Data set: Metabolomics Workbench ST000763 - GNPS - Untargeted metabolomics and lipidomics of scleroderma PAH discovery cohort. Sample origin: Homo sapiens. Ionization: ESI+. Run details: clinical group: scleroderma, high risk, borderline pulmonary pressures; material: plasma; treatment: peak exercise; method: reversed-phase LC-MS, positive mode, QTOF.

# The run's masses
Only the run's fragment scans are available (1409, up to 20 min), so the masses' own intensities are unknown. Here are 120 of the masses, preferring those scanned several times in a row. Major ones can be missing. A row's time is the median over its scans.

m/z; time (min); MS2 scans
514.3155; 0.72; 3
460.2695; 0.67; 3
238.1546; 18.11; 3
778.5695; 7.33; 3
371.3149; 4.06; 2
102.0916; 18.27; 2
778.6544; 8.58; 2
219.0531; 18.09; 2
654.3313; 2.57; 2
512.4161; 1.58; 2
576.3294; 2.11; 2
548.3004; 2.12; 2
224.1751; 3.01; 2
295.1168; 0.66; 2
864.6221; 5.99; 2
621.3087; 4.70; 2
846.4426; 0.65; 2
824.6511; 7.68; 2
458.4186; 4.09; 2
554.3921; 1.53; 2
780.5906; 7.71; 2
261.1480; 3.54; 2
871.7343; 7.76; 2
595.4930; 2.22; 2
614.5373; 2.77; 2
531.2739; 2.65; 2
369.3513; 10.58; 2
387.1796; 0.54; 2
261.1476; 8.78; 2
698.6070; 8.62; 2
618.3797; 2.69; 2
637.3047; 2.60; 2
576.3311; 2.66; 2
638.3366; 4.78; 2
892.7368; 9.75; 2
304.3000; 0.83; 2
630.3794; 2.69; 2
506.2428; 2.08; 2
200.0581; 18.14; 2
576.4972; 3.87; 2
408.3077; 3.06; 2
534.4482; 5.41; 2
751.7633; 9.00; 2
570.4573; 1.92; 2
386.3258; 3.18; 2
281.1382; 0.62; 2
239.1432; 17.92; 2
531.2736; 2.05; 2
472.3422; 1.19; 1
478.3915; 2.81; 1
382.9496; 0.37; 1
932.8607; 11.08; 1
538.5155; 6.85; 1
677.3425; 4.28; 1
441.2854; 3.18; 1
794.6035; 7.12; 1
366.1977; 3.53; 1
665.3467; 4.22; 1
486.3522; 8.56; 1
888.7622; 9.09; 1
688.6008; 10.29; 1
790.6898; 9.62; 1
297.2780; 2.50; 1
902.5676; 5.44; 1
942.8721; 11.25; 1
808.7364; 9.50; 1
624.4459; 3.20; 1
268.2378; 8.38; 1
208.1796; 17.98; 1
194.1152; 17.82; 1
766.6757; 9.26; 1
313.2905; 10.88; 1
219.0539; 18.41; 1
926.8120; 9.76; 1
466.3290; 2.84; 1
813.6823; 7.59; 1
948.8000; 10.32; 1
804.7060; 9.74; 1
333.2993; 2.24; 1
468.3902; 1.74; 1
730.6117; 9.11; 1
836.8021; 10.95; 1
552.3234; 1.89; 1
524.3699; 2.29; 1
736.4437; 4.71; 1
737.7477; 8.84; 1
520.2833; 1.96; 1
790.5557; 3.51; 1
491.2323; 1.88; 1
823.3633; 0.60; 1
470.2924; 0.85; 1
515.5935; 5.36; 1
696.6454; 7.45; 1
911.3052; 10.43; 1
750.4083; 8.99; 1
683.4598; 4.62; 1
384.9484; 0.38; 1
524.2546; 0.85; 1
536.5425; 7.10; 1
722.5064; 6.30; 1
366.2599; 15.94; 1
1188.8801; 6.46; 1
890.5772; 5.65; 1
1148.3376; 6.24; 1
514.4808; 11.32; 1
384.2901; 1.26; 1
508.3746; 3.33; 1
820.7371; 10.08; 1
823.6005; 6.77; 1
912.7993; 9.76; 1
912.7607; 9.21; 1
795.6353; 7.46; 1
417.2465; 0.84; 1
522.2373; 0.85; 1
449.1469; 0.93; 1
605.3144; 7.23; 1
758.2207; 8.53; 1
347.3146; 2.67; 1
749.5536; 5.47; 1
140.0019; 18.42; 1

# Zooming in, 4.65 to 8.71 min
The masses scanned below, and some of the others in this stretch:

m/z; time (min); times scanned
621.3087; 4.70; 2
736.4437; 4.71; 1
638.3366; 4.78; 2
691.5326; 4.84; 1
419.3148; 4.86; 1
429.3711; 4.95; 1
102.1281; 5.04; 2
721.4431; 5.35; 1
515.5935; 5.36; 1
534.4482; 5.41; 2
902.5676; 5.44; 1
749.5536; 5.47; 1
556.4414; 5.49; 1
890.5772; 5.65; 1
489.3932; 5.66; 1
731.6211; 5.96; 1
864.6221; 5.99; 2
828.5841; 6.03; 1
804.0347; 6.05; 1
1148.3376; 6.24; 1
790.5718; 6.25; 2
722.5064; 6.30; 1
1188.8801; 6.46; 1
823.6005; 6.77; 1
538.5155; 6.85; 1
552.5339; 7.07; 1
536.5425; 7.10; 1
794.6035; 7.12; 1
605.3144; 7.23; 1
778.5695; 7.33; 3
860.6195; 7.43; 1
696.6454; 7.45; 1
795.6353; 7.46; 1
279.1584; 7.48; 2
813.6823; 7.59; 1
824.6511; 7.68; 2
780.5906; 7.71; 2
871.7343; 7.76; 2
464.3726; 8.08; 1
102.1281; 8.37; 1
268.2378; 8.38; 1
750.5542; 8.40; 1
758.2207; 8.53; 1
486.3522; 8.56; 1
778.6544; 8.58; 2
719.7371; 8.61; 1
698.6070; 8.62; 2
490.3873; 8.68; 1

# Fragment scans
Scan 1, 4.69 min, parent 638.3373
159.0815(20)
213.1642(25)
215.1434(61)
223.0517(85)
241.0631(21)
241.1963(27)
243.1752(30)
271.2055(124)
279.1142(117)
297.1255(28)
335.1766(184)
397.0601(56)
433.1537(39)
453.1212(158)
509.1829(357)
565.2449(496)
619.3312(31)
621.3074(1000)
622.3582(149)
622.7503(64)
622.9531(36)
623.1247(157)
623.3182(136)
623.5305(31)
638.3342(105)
Tentative composition C33H54NO7P2+.
Peak formulas, by exact mass: m/z 638.3342 precursor; m/z 623.3182 C32H51NO7P2+•; m/z 621.3074 C33H51O7P2+ (loss of NH3); m/z 509.1829 C25H35O7P2+; m/z 453.1212 C21H27O7P2+; m/z 397.0601 C17H19O7P2+; m/z 271.2055 C19H27O+; m/z 223.0517 C11H12O3P+; m/z 215.1434 C15H19O+
Candidates for C33H50O7P2 [M+NH4]+, with the chance of each: CC(C)(C)c1ccc(OP2OCC3(CO2)COP(=O)(Oc2ccc(C(C)(C)C)cc2C(C)(C)C)OC3)c(C(C)(C)C)c1, p=0.39; none of these, p=0.61

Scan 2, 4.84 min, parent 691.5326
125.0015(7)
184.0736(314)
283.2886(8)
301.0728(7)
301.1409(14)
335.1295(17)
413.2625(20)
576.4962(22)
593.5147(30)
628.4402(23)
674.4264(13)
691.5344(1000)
Probably SM 32:1;O3, C37H75N2O7P, as [M+H]+. This scan alone may not settle the call.
Peak formulas, by exact mass: m/z 691.5344 precursor; m/z 184.0736 C5H15NO4P+

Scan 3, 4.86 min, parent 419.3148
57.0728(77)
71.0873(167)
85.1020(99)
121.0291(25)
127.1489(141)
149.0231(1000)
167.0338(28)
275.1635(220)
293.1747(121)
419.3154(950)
[M+H]+ of C26H42O4; probably Diisononyl phthalate, CC(C)CCCCCCOC(=O)c1ccccc1C(=O)OCCCCCCC(C)C or a near isomer. Class: Benzene and substituted derivatives.
Peak formulas, by exact mass: m/z 419.3154 precursor; m/z 293.1747 C17H25O4+; m/z 275.1635 C17H23O3+; m/z 149.0231 C8H5O3+; m/z 127.1489 C9H19+; m/z 85.1020 C6H13+

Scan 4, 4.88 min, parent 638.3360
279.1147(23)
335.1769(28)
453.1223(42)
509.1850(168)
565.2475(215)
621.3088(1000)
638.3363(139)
Tentative composition C33H54NO7P2+.
Peak formulas, by exact mass: m/z 638.3363 precursor; m/z 621.3088 C33H51O7P2+ (loss of NH3); m/z 565.2475 C29H43O7P2+ (loss of C4H11N); m/z 509.1850 C25H35O7P2+; m/z 453.1223 C21H27O7P2+
Candidates for C33H50O7P2 [M+NH4]+, with the chance of each: CC(C)(C)c1ccc(OP2OCC3(CO2)COP(=O)(Oc2ccc(C(C)(C)C)cc2C(C)(C)C)OC3)c(C(C)(C)C)c1, p=0.39; none of these, p=0.61

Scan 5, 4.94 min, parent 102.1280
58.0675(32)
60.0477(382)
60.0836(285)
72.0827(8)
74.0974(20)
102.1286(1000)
Tentative composition C6H16N+.

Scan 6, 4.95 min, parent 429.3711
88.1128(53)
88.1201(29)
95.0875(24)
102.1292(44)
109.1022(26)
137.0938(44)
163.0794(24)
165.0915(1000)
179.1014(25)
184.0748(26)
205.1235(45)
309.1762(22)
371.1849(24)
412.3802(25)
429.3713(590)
Ion formula C29H49O2+; adduct and structure open. This scan alone may not settle the call.
Peak formulas, by exact mass: m/z 429.3713 precursor; m/z 205.1235 C13H17O2+; m/z 165.0915 C10H13O2+

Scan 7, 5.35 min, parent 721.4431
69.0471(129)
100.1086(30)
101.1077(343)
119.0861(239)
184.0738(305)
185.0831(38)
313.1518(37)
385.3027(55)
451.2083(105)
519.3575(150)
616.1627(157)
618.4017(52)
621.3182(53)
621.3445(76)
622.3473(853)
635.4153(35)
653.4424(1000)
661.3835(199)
Fragments with one fitting formula: 119.0861 C9H11+, 101.1077 C5H13N2+.

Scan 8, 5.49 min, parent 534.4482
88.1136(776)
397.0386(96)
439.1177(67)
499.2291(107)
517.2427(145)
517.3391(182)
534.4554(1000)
Tentative composition C33H60NO4+. This scan alone may not settle the call.

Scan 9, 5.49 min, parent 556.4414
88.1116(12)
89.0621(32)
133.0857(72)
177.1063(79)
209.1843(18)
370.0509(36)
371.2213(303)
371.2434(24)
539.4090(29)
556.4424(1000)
Tentative composition C28H62NO9+. This spectrum alone may not be enough to confirm it.

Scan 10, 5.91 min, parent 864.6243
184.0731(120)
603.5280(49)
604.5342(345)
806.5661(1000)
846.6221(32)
Tentative composition C46H88NO13+. What was isolated is the M+2 isotope of that ion.

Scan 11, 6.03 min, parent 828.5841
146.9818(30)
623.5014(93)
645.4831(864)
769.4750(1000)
Tentative composition C44H88KNO8P+. Another ion of the same compound would help confirm this.

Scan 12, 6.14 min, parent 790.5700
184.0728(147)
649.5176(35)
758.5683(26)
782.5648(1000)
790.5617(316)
Tentative composition C46H81NO7P+. Much of the strong signal is not assigned to this ion.

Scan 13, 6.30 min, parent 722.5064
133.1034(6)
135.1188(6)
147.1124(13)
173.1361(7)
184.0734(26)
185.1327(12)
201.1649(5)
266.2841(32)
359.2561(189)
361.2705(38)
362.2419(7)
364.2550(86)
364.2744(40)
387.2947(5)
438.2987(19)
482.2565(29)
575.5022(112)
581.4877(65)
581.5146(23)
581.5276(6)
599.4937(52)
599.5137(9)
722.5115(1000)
Tentative composition C41H73NO7P+. This scan alone may not settle the call.
Peak formulas, by exact mass: m/z 722.5115 precursor; m/z 575.5022 C37H67O4+; m/z 438.2987 C21H45NO6P+; m/z 266.2841 C18H36N+; m/z 185.1327 C14H17+; m/z 184.0734 C5H15NO4P+

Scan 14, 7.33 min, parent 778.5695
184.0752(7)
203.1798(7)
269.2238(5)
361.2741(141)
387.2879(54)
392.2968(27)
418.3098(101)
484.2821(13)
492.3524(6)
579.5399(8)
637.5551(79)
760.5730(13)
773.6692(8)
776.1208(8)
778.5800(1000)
Tentatively the lipid PE O-40:6 (C45H80NO7P, [M+H]+).
Peak formulas, by exact mass: m/z 778.5800 precursor; m/z 637.5551 C43H73O3+; m/z 484.2821 C25H43NO6P+; m/z 392.2968 C27H38NO+; m/z 387.2879 C25H39O3+; m/z 361.2741 C23H37O3+; m/z 203.1798 C15H23+; m/z 184.0752 C12H10NO+

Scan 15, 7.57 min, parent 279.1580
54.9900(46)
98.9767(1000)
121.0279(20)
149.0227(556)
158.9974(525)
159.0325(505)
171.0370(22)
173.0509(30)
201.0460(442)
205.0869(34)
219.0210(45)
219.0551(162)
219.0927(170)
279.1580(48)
Likely calcium adduct ion: CaC10H27N2O4+.

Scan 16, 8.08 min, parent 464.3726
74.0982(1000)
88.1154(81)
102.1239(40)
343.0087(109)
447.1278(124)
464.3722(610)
Tentative composition C28H50NO4+. This scan alone may not settle the call.

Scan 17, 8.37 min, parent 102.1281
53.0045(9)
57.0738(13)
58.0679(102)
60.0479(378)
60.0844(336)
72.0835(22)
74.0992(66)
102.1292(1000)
Tentative composition C6H16N+.

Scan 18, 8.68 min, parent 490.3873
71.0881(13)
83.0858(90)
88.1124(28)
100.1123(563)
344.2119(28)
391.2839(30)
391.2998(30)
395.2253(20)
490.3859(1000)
Candidate ion formulas, none certain: C30H52NO4+, score 0.74. If right, neutral C30H51NO4, [M+H]+. Assuming C30H52NO4+: fragment formulas: 391.2998 C28H39O+, 391.2839 C24H39O4+, 100.1123 C6H14N+, 88.1124 C5H14N+, 83.0858 C6H11+.

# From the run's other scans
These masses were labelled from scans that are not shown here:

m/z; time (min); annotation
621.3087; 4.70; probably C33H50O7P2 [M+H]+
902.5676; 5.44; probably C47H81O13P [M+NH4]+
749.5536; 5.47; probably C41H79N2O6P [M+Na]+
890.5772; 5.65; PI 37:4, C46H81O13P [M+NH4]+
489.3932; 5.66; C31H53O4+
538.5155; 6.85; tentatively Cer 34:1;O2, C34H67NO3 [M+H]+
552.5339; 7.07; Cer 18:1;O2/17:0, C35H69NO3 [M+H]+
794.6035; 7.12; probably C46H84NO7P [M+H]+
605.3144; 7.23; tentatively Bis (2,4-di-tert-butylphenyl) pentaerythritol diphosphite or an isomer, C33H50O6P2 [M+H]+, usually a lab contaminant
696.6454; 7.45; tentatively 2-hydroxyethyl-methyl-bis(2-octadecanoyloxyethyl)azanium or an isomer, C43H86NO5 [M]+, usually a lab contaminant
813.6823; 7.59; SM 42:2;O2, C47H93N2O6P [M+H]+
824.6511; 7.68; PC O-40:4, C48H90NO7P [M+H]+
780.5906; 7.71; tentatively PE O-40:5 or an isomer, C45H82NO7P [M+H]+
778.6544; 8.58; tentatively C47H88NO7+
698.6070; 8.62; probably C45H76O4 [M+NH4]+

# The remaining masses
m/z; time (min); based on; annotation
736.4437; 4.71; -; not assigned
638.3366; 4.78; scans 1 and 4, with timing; probably [M+NH4]+ of the molecule that gives 621.3087 (C33H50O7P2)
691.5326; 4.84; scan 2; likely SM 32:1;O3, C37H75N2O7P [M+H]+
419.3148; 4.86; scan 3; likely Diisononyl phthalate or an isomer, C26H42O4 [M+H]+, usually a lab contaminant
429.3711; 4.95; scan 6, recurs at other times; probably C29H49O2+ (perhaps background, or a peak's tail)
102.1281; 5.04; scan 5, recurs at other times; tentatively C6H16N+ (perhaps background, or a peak's tail)
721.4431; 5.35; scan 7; not assigned
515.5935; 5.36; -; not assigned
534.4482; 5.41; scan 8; tentatively C33H60NO4+
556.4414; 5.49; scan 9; tentatively C28H62NO9+
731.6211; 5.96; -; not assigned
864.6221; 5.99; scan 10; perhaps an isotope peak of C46H88NO13+
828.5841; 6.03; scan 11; tentatively C44H88KNO8P+
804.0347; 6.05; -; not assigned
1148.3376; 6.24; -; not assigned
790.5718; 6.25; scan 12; tentatively C46H81NO7P+ (the spectrum may be mixed)
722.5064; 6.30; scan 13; tentatively C41H73NO7P+
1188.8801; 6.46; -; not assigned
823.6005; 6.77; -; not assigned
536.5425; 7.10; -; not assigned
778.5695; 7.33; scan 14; tentatively PE O-40:6, C45H80NO7P [M+H]+
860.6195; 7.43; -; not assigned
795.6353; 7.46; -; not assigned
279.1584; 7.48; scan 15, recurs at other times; probably a calcium adduct ion (perhaps background, or a peak's tail)
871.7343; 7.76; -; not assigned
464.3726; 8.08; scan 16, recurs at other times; tentatively C28H50NO4+ (perhaps background, or a peak's tail)
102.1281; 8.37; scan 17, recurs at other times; tentatively C6H16N+ (perhaps background, or a peak's tail)
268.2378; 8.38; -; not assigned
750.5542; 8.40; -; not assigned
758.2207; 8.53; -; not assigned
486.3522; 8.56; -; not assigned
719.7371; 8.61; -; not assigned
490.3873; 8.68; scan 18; not assigned

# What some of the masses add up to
- At 4.70 min, 2 masses probably come from one molecule, C33H50O7P2: 621.3087 [M+H]+ and 638.3366 [M+NH4]+.